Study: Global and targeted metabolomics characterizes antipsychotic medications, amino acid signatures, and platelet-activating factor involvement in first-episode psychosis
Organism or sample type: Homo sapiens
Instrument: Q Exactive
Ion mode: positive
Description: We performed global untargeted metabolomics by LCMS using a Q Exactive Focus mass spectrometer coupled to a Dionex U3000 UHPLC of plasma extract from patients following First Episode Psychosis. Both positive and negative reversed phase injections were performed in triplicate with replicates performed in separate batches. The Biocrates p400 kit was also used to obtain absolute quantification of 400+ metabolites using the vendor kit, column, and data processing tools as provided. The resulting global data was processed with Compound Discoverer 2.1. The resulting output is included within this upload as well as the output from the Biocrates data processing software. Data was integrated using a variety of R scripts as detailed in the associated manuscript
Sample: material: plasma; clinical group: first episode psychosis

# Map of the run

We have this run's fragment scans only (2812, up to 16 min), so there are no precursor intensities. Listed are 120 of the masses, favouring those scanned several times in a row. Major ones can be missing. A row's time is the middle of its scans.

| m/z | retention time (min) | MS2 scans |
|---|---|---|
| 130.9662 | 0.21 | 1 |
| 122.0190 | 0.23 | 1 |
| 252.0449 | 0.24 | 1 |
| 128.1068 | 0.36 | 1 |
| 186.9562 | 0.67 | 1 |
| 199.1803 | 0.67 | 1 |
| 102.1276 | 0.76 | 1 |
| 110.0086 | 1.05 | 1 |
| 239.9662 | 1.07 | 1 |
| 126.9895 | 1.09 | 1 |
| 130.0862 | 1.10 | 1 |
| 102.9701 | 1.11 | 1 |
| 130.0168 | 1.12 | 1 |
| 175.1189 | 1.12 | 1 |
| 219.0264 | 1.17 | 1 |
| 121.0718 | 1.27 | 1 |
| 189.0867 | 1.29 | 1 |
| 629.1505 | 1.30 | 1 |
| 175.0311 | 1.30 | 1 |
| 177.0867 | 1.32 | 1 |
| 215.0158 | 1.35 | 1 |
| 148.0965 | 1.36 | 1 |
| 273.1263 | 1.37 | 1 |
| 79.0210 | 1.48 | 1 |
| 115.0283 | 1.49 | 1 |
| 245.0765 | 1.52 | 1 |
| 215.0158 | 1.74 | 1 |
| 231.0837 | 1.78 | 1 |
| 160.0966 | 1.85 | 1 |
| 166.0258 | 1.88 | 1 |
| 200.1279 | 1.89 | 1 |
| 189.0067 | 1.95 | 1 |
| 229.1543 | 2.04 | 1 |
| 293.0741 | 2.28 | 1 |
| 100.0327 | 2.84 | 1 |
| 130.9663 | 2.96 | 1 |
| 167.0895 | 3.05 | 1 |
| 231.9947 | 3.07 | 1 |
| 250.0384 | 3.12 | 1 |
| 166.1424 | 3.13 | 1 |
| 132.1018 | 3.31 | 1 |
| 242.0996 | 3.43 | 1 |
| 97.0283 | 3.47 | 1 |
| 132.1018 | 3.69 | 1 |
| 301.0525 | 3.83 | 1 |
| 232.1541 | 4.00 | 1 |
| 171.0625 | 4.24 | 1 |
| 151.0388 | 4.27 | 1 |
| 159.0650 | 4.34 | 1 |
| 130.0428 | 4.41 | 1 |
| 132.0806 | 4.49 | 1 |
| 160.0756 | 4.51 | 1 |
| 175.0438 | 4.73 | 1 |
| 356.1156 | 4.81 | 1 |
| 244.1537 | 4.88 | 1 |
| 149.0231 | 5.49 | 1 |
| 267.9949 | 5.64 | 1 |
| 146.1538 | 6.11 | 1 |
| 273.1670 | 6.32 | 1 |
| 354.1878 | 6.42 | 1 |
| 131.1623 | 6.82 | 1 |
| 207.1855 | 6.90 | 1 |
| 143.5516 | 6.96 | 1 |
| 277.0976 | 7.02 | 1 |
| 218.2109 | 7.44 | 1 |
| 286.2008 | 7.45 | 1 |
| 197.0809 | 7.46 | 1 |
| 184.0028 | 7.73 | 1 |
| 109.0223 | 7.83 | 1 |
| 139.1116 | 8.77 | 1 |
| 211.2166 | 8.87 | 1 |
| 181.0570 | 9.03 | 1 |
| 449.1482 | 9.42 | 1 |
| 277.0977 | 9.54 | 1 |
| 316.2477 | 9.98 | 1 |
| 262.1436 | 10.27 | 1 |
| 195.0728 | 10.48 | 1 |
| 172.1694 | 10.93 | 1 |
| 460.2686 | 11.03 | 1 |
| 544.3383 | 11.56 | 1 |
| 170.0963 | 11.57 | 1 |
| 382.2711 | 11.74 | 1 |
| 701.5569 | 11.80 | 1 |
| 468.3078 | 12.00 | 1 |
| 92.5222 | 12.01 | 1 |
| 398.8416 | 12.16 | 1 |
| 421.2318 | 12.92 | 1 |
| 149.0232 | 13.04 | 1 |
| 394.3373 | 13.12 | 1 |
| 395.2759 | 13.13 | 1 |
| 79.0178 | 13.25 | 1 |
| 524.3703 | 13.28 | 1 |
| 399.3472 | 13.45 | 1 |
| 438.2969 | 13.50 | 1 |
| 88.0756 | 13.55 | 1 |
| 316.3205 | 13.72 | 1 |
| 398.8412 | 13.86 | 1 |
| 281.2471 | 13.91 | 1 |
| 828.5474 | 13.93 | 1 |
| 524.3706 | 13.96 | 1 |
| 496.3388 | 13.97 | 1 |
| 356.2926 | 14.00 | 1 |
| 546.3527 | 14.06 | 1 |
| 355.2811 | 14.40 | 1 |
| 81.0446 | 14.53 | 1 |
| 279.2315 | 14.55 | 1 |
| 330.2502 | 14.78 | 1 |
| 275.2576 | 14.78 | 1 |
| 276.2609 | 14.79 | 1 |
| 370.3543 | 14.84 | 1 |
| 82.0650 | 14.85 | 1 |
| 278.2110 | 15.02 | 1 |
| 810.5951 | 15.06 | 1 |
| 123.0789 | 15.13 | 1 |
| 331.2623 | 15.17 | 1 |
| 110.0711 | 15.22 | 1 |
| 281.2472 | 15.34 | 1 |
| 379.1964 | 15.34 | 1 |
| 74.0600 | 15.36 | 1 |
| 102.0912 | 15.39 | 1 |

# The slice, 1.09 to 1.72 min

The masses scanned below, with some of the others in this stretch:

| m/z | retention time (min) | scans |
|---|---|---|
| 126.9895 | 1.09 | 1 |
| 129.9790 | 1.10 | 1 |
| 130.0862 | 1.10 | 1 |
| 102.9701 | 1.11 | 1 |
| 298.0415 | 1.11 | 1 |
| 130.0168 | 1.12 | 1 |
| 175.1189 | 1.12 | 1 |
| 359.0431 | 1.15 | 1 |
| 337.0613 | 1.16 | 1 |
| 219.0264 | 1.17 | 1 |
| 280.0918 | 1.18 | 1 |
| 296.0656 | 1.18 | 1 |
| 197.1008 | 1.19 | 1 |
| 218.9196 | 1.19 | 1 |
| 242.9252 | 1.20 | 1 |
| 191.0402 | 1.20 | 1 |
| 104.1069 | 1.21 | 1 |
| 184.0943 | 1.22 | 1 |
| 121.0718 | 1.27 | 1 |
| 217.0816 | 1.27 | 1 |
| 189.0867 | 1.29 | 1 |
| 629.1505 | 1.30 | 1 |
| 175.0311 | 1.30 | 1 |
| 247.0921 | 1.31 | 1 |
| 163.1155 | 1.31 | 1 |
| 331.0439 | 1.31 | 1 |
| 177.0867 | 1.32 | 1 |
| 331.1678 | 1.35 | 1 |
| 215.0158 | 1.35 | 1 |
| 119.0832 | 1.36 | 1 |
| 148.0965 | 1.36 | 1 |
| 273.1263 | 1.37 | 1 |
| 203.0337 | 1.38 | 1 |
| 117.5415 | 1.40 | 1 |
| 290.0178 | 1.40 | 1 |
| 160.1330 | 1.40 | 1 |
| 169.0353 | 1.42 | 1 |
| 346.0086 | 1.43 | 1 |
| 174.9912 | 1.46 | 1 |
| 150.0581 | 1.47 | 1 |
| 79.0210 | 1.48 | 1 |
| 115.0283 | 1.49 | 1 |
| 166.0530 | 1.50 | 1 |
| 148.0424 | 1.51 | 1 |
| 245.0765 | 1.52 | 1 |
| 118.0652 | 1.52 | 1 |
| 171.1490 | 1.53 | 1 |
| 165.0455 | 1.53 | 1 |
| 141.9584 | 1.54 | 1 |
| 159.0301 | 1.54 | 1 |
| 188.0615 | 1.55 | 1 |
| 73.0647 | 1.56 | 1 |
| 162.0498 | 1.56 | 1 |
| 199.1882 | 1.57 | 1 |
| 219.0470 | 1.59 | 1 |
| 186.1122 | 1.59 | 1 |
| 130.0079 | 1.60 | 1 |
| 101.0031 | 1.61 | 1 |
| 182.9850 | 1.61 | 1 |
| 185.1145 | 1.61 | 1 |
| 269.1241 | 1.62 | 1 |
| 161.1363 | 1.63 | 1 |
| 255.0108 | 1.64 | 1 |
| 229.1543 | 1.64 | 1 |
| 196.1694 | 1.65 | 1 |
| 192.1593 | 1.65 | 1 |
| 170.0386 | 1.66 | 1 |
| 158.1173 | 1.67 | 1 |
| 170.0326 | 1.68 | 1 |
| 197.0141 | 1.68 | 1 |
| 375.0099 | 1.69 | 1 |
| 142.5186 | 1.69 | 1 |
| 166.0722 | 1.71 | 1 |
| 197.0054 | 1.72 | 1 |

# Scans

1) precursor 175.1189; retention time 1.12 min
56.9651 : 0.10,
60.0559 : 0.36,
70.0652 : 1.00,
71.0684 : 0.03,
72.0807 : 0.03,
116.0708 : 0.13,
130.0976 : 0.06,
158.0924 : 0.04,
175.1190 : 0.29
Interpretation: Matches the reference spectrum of Arginine. Formula C6H14N4O2, ion [M+H]+, structure NC(CCCNC(=N)N)C(=O)O. Class: Organic acids and derivatives / Carboxylic acids and derivatives.
Peak formulas, by exact mass: m/z 70.0652 C4H8N+; m/z 72.0807 C4H10N+; m/z 116.0708 C5H10NO2+ (*CCCC(N)C(=O)O); m/z 130.0976 C5H12N3O+ loss of CH3NO; m/z 158.0924 C6H12N3O2+ loss of NH3; m/z 175.1190 precursor

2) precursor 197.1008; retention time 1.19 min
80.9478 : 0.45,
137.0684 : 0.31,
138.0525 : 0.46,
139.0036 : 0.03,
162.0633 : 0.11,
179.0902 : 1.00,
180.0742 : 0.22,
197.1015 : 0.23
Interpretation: Comes out with scan 1, and together they fit one molecule, C6H14N4O2, as [M+H]+ there and [M+Na]+ here. Neutral formula C6H14N4O2 ([M+Na]+); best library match Arginine, SMILES N=C(N)NCCCC(N)C(=O)O. Stereochemistry is not determined. Class: Carboxylic acids and derivatives.
Peak formulas, by exact mass: m/z 137.0684 C5H10N2NaO+ loss of CH4N2O; m/z 138.0525 C5H9NNaO2+ loss of CH5N3; m/z 179.0902 C6H12N4NaO+ loss of H2O; m/z 180.0742 C6H11N3NaO2+ loss of NH3; m/z 197.1015 precursor

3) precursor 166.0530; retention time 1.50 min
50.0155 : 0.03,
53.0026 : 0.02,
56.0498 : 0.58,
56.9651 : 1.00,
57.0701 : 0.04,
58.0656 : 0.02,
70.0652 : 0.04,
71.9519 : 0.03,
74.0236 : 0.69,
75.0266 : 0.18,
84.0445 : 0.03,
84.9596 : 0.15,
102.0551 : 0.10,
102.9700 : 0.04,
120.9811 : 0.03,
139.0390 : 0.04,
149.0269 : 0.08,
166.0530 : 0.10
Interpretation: The ion is C5H12NO3S+. (p = 1.00). Class: Carboxylic acids and derivatives.
Peak formulas, by exact mass: m/z 56.0498 C3H6N+; m/z 74.0236 C2H4NO2+ loss of C3H8OS; m/z 102.0551 C4H8NO2+ loss of CH4OS; m/z 149.0269 C5H9O3S+ loss of NH3; m/z 166.0530 precursor

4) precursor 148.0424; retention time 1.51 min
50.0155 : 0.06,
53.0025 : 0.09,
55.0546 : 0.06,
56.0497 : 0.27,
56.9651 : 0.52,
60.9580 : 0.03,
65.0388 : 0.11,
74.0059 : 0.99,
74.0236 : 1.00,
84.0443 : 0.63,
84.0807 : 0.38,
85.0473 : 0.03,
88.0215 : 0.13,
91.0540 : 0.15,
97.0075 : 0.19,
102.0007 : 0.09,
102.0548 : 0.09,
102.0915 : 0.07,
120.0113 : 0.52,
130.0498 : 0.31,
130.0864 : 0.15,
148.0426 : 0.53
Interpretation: Best ion formula, uncertain: C5H10NO2S+. (p = 0.90). Class: Carboxylic acids and derivatives.
Peak formulas, by exact mass: m/z 53.0025 C3HO+; m/z 55.0546 C4H7+ loss of CH3NO2S; m/z 56.0497 C3H6N+ loss of C2H4O2S; m/z 65.0388 C5H5+; m/z 74.0059 C2H4NS+ loss of C3H6O2; m/z 74.0236 C2H4NO2+ loss of C3H6S; m/z 84.0443 C4H6NO+ loss of CH4OS; m/z 84.0807 C5H10N+ loss of O2S; m/z 88.0215 C3H6NS+ loss of C2H4O2; m/z 102.0007 C3H4NOS+ loss of C2H6O; m/z 102.0548 C4H8NO2+ loss of CH2S; m/z 120.0113 C3H6NO2S+ loss of C2H4; m/z 148.0426 precursor

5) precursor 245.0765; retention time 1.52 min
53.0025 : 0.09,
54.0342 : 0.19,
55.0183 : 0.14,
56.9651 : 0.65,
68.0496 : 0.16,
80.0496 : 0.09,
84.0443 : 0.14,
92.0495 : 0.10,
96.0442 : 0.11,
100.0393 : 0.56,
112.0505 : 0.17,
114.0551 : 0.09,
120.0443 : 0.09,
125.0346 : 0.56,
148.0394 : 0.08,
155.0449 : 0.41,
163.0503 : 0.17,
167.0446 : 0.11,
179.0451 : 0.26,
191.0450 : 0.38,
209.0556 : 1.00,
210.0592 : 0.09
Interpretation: [M+H]+ of C9H12N2O6; best candidate, uncertain: Pseudouridine, O=c1[nH]cc(C2OC(CO)C(O)C2O)c(=O)[nH]1. (p = 0.67).
Peak formulas, by exact mass: m/z 53.0025 C3HO+; m/z 54.0342 C3H4N+; m/z 55.0183 C3H3O+; m/z 68.0496 C4H6N+; m/z 80.0496 C5H6N+; m/z 84.0443 C4H6NO+; m/z 92.0495 C6H6N+; m/z 96.0442 C5H6NO+; m/z 100.0393 C4H6NO2+; m/z 114.0551 C5H8NO2+; m/z 120.0443 C7H6NO+; m/z 125.0346 C5H5N2O2+; m/z 148.0394 C8H6NO2+; m/z 155.0449 C6H7N2O3+ loss of C3H6O3; m/z 163.0503 C8H7N2O2+; m/z 167.0446 C7H7N2O3+ loss of C2H6O3; m/z 179.0451 C8H7N2O3+; m/z 191.0450 C9H7N2O3+ loss of 3 H2O; m/z 209.0556 C9H9N2O4+ loss of 2 H2O
Chance of each structure for C9H12N2O6 [M+H]+: Pseudouridine, O=c1[nH]cc(C2OC(CO)C(O)C2O)c(=O)[nH]1 0.67; O=c1[nH]c(=O)c(C2NC(CO)C(O)C2O)co1 0.07; 5-(3,4,5-trihydroxyoxan-2-yl)-1H-pyrimidine-2,4-dione, O=c1[nH]cc(C2OCC(O)C(O)C2O)c(=O)[nH]1 0.07; O=c1[nH]cc(C2(O)CC(O)C(CO)O2)c(=O)[nH]1 0.04; other 0.15

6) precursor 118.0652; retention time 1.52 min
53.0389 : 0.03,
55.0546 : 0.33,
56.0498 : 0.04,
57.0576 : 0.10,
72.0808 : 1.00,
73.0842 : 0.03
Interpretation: The ion is C8H8N+. Some main peaks are unassigned, so the spectrum may be mixed.

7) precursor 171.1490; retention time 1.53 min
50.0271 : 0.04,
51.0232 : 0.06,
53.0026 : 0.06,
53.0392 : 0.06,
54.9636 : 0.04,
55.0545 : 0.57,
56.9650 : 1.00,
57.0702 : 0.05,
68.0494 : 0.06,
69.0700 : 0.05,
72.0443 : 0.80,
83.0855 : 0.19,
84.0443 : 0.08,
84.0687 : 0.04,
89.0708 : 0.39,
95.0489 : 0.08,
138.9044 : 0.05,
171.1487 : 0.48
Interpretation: Likely formula C9H18N2O ([M+H]+, ion C9H19N2O+). (p = 0.93).
Peak formulas, by exact mass: m/z 51.0232 C4H3+; m/z 53.0026 C3HO+; m/z 53.0392 C4H5+; m/z 55.0545 C4H7+; m/z 57.0702 C4H9+; m/z 68.0494 C4H6N+; m/z 69.0700 C5H9+; m/z 72.0443 C3H6NO+ loss of C6H13N; m/z 83.0855 C6H11+ loss of C3H8N2O; m/z 84.0443 C4H6NO+ loss of C5H13N; m/z 89.0708 C3H9N2O+ loss of C6H10; m/z 171.1487 precursor
Chance of each structure for C9H18N2O [M+H]+: 3-Cyclohexyl-1,1-dimethylurea, CN(C)C(=O)NC1CCCCC1 0.38; other 0.62

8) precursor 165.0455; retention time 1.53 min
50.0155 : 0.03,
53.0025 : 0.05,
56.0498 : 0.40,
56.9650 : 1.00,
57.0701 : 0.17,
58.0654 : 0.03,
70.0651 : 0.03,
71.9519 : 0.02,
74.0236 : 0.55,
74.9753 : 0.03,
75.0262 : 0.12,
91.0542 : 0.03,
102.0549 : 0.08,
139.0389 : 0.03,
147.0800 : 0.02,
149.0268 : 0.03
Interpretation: By mass alone: 102.0549 C4H8NO2+, 74.0236 C2H4NO2+. Formula: undetermined. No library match.

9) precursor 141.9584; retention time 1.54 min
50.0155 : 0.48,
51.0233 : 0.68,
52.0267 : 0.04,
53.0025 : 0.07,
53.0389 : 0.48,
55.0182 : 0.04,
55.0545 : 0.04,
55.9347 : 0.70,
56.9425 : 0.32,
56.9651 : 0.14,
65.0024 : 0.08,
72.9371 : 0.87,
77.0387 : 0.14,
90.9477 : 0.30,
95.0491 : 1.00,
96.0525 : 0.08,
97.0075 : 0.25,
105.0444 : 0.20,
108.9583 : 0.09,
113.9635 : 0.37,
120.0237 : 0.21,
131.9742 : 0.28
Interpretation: Likely iron adduct ion: FeC3H4NO2+. (p = 0.97)

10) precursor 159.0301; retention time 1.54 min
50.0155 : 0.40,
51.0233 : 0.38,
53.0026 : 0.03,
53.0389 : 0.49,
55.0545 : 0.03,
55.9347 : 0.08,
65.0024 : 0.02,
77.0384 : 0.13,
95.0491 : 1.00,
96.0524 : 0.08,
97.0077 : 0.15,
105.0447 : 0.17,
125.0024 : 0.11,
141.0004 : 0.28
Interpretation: The ion is C6H8NO2S+. (p = 0.98) Class: Benzene and substituted derivatives. What was isolated is the M+1 isotope of that ion.

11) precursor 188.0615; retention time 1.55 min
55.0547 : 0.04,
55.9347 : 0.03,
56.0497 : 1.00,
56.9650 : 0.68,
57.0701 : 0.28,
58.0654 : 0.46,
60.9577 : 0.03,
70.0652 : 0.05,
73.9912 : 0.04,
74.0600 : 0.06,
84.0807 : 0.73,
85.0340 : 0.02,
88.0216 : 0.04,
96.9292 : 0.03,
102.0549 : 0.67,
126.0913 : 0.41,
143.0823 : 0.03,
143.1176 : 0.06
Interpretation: By mass alone: 126.0913 C7H12NO+. Formula: undetermined. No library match.

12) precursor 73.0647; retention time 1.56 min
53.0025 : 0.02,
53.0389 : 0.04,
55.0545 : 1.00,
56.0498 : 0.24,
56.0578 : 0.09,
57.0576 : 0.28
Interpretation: Likely formula C4H8O ([M+H]+, ion C4H9O+). (p = 0.97). Class: Organooxygen compounds.
Peak formulas, by exact mass: m/z 55.0545 C4H7+ loss of H2O
Chance of each structure for C4H8O [M+H]+: 2-methylpropanal, CC(C)C=O 0.34; Butanone, CCC(C)=O 0.11; other 0.55

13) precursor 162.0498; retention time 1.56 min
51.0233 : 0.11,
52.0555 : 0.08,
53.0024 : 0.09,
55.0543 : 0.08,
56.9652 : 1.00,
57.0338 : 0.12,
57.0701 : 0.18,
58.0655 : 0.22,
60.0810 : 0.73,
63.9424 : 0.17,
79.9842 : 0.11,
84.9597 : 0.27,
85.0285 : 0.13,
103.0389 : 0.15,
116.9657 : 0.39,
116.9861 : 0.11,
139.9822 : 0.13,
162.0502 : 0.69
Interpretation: Formula: undetermined. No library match.

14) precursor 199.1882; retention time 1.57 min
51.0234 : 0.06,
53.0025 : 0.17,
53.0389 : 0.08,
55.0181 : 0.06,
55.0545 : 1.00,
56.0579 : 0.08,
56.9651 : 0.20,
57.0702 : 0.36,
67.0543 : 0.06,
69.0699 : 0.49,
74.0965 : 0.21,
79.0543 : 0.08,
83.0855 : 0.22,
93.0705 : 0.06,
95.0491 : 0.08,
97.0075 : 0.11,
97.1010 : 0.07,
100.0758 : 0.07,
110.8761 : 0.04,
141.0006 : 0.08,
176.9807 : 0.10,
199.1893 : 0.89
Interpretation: Likely formula C12H23NO ([M+H]+, ion C12H24NO+). What was isolated is the M+1 isotope of that ion. (p = 0.92)

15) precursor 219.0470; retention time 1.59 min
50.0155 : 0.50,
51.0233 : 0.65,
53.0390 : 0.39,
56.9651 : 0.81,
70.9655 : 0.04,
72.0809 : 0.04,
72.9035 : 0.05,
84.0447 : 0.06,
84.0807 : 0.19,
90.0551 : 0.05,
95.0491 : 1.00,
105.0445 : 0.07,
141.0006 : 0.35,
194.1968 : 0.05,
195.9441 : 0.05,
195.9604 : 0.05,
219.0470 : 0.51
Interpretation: Mass differences fit C6H6 to 141.0006. By mass alone: 95.0491 C6H7O+, 53.0390 C4H5+, 51.0233 C4H3+. Formula: undetermined. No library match.

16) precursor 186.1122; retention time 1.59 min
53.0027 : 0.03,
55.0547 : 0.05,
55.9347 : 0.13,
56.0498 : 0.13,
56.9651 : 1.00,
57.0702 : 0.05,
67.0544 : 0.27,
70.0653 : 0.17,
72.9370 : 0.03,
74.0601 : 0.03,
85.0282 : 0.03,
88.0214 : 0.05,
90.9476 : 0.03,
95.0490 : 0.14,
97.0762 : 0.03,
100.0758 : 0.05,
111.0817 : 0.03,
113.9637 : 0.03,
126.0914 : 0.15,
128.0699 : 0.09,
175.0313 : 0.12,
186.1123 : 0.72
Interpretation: Best ion formula, uncertain: C9H16NO3+. This scan alone may not settle the call.

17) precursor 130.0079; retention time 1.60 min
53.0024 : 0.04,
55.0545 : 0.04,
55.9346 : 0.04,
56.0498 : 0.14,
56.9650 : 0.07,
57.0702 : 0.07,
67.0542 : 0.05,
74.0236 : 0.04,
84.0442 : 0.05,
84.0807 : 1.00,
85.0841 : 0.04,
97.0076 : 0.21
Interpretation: Formula: undetermined. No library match.

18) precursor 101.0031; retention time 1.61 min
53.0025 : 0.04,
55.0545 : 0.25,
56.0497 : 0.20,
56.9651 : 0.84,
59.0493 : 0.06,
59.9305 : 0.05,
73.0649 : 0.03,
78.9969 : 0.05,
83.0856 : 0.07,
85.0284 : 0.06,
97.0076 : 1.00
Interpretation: The ion is C2H6NaOS+. Another ion of the same compound would help confirm this. Some main peaks are unassigned, so the spectrum may be mixed.

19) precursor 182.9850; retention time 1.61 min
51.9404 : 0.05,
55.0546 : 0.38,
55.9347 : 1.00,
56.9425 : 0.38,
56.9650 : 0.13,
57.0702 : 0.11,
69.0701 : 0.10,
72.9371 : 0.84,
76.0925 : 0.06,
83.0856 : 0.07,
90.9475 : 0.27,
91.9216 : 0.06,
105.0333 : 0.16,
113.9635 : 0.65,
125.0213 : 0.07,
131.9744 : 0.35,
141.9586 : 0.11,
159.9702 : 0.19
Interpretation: Reads as inorganic or metal-containing ion. (p = 0.80)

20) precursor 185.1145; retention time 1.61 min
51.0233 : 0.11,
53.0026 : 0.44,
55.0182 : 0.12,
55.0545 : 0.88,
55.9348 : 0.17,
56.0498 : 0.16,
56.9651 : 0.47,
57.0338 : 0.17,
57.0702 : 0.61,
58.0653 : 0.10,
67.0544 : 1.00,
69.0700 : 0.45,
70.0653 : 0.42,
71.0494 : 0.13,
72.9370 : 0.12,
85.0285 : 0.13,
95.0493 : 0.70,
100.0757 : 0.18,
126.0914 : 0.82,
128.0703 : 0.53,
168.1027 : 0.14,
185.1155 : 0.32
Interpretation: By mass alone: 128.0703 C6H10NO2+, 126.0914 C7H12NO+, 57.0702 C4H9+. Formula: undetermined. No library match.

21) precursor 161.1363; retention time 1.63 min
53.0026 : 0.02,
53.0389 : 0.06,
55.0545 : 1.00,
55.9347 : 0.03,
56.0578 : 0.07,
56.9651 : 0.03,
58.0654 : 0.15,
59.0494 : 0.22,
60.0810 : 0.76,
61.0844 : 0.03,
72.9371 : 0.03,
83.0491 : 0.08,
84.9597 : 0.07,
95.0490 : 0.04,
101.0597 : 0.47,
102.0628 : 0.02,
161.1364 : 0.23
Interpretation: The ion is C8H18NO2+. What was isolated is the M+1 isotope of that ion. (p = 0.95)

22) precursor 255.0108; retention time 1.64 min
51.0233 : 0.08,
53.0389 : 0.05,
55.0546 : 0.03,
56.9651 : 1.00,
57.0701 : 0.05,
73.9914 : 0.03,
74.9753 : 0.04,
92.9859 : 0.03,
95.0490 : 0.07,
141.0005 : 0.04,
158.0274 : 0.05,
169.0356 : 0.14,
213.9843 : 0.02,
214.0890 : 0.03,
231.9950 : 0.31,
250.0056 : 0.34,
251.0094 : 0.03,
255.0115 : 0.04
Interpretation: By mass alone: 51.0233 C4H3+. Formula: undetermined. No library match.

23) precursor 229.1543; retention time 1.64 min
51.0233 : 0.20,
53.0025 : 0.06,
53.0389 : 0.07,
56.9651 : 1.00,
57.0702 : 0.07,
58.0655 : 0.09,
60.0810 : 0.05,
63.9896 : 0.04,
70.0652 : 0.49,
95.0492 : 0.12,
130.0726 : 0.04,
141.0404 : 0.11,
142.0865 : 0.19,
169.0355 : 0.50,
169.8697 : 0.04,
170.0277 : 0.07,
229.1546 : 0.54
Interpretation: The ion is C11H21N2O3+. Some main peaks are unassigned, so the spectrum may be mixed.

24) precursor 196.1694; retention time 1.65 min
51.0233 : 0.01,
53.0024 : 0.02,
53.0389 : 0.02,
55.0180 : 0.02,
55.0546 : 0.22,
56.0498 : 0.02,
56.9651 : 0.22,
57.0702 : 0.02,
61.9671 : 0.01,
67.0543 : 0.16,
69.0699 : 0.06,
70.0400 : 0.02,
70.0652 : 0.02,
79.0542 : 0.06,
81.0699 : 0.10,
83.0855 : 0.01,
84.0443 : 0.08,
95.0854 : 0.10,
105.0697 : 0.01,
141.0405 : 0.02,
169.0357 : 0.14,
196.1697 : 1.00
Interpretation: Likely formula C12H21NO ([M+H]+, ion C12H22NO+). (p = 0.82).
Peak formulas, by exact mass: m/z 51.0233 C4H3+; m/z 53.0024 C3HO+; m/z 53.0389 C4H5+; m/z 55.0180 C3H3O+; m/z 55.0546 C4H7+; m/z 56.0498 C3H6N+; m/z 57.0702 C4H9+; m/z 67.0543 C5H7+; m/z 69.0699 C5H9+; m/z 70.0652 C4H8N+; m/z 79.0542 C6H7+; m/z 81.0699 C6H9+; m/z 83.0855 C6H11+; m/z 84.0443 C4H6NO+; m/z 95.0854 C7H11+; m/z 105.0697 C8H9+; m/z 196.1697 precursor

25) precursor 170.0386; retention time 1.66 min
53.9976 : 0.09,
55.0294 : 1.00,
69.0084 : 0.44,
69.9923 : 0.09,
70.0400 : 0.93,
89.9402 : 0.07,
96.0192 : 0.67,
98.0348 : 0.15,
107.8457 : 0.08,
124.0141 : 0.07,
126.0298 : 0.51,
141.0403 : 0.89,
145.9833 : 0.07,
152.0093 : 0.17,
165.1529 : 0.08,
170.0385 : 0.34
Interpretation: Likely Uric acid, O=c1[nH]c(=O)c2[nH]c(O)nc2[nH]1 (C5H4N4O3, [M+H]+). (p = 0.81) Class: Imidazopyrimidines. What was isolated is the M+1 isotope of that ion.

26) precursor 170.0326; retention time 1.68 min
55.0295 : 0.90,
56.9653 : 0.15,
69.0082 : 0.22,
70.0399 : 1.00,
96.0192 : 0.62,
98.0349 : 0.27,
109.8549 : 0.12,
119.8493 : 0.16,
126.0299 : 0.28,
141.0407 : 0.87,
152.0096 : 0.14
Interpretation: By mass alone: 98.0349 C3H4N3O+, 96.0192 C3H2N3O+, 70.0399 C2H4N3+, 69.0082 C2HN2O+, 55.0295 C2H3N2+. Formula: undetermined. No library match.

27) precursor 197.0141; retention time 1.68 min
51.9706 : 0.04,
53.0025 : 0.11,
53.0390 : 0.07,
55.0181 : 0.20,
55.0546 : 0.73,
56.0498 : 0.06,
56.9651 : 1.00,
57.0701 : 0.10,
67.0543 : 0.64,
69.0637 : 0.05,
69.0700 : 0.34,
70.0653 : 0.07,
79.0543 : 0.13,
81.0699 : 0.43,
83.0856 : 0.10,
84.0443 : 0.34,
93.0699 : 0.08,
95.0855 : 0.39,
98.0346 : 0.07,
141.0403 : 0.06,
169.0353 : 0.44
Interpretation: By mass alone: 98.0346 C3H4N3O+. Formula: undetermined. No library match.

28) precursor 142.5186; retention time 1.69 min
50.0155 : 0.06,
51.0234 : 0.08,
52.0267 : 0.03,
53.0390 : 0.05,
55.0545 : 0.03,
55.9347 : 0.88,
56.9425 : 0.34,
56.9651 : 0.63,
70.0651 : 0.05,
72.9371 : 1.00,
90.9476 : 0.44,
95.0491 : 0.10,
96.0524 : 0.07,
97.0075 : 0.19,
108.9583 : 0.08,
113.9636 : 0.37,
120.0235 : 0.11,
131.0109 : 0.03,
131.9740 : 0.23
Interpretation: Formula: undetermined. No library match.

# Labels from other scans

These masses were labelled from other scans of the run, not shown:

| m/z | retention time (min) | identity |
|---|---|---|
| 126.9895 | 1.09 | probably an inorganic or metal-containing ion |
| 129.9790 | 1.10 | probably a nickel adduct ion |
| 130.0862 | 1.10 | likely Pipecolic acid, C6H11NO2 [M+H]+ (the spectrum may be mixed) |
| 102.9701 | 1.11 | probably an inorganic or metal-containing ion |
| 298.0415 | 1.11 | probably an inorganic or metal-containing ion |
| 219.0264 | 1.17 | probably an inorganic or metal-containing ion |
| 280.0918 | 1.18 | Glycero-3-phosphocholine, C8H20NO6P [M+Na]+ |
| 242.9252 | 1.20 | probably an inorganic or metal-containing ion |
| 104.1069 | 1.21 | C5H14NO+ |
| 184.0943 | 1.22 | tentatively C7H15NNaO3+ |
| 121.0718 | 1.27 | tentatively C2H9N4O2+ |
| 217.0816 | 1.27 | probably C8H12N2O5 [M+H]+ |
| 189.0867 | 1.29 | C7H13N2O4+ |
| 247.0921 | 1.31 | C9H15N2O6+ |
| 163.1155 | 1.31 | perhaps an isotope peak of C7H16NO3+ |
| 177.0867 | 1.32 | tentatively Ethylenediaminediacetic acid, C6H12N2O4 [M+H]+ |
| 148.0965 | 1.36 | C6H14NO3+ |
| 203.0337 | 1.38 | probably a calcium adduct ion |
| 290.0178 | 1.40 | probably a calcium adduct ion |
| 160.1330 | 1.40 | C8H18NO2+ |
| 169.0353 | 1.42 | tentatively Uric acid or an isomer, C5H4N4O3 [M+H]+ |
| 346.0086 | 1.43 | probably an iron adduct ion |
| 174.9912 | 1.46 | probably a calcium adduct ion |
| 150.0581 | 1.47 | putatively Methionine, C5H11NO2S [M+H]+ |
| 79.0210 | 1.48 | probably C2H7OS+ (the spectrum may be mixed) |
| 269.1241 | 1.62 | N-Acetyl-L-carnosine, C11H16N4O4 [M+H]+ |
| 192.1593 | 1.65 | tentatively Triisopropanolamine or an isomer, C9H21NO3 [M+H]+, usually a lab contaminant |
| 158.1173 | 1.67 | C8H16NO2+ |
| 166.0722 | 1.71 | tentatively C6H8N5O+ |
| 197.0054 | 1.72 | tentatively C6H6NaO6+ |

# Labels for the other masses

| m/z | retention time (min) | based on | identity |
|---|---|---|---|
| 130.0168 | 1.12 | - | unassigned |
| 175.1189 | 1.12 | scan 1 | putatively Arginine, C6H14N4O2 [M+H]+ |
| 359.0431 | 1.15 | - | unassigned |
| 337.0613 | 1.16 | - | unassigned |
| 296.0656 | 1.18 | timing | probably [M+K]+ of the molecule that gives 280.0918 (Glycero-3-phosphocholine) |
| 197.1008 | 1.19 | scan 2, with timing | probably [M+Na]+ of the molecule that gives 175.1189 (putatively Arginine) |
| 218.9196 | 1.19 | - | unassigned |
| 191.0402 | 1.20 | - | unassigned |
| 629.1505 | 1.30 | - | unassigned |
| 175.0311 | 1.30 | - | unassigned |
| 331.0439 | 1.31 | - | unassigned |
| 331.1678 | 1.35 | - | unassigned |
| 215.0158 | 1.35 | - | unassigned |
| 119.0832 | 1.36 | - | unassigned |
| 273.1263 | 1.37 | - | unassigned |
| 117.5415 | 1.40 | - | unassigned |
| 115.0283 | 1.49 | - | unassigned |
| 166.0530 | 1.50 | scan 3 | C5H12NO3S+ |
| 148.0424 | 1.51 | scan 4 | tentatively C5H10NO2S+ |
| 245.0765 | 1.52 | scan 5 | tentatively Pseudouridine, C9H12N2O6 [M+H]+ |
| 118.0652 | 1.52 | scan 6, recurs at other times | probably C8H8N+ (the spectrum may be mixed) (perhaps background, or a peak's tail) |
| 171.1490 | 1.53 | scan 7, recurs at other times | probably C9H18N2O [M+H]+ (perhaps background, or a peak's tail) |
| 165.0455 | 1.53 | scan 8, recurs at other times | unassigned (perhaps background, or a peak's tail) |
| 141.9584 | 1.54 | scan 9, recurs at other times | probably an iron adduct ion (perhaps background, or a peak's tail) |
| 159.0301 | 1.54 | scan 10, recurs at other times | perhaps an isotope peak of C6H8NO2S+ (perhaps background, or a peak's tail) |
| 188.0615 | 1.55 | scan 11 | unassigned |
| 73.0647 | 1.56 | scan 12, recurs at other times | probably C4H8O [M+H]+ (perhaps background, or a peak's tail) |
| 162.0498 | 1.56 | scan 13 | unassigned |
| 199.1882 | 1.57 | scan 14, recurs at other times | perhaps an isotope peak of C12H24NO+ (perhaps background, or a peak's tail) |
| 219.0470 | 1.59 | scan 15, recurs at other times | unassigned (perhaps background, or a peak's tail) |
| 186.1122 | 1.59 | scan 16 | tentatively C9H16NO3+ |
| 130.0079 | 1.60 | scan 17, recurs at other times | unassigned (perhaps background, or a peak's tail) |
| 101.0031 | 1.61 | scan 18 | probably C2H6NaOS+ (the spectrum may be mixed) |
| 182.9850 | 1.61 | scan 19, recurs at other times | probably an inorganic or metal-containing ion (perhaps background, or a peak's tail) |
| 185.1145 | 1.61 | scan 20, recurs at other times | unassigned (perhaps background, or a peak's tail) |
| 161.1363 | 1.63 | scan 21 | perhaps an isotope peak of C8H18NO2+ |
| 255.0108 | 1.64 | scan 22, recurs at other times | unassigned (perhaps background, or a peak's tail) |
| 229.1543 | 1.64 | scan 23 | probably C11H21N2O3+ (the spectrum may be mixed) |
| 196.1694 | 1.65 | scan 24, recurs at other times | probably C12H21NO [M+H]+ (perhaps background, or a peak's tail) |
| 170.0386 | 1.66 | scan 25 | perhaps an isotope peak of C5H5N4O3+ |
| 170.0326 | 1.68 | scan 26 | unassigned |
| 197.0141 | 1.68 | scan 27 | unassigned |
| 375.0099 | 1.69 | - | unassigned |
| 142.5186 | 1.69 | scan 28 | unassigned |

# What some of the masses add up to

- At 1.12 min, 2 masses probably come from one molecule, putatively Arginine (C6H14N4O2): 175.1189 [M+H]+ and 197.1008 [M+Na]+.
- At 1.18 min, 2 masses probably come from one molecule, Glycero-3-phosphocholine (C8H20NO6P): 280.0918 [M+Na]+ and 296.0656 [M+K]+.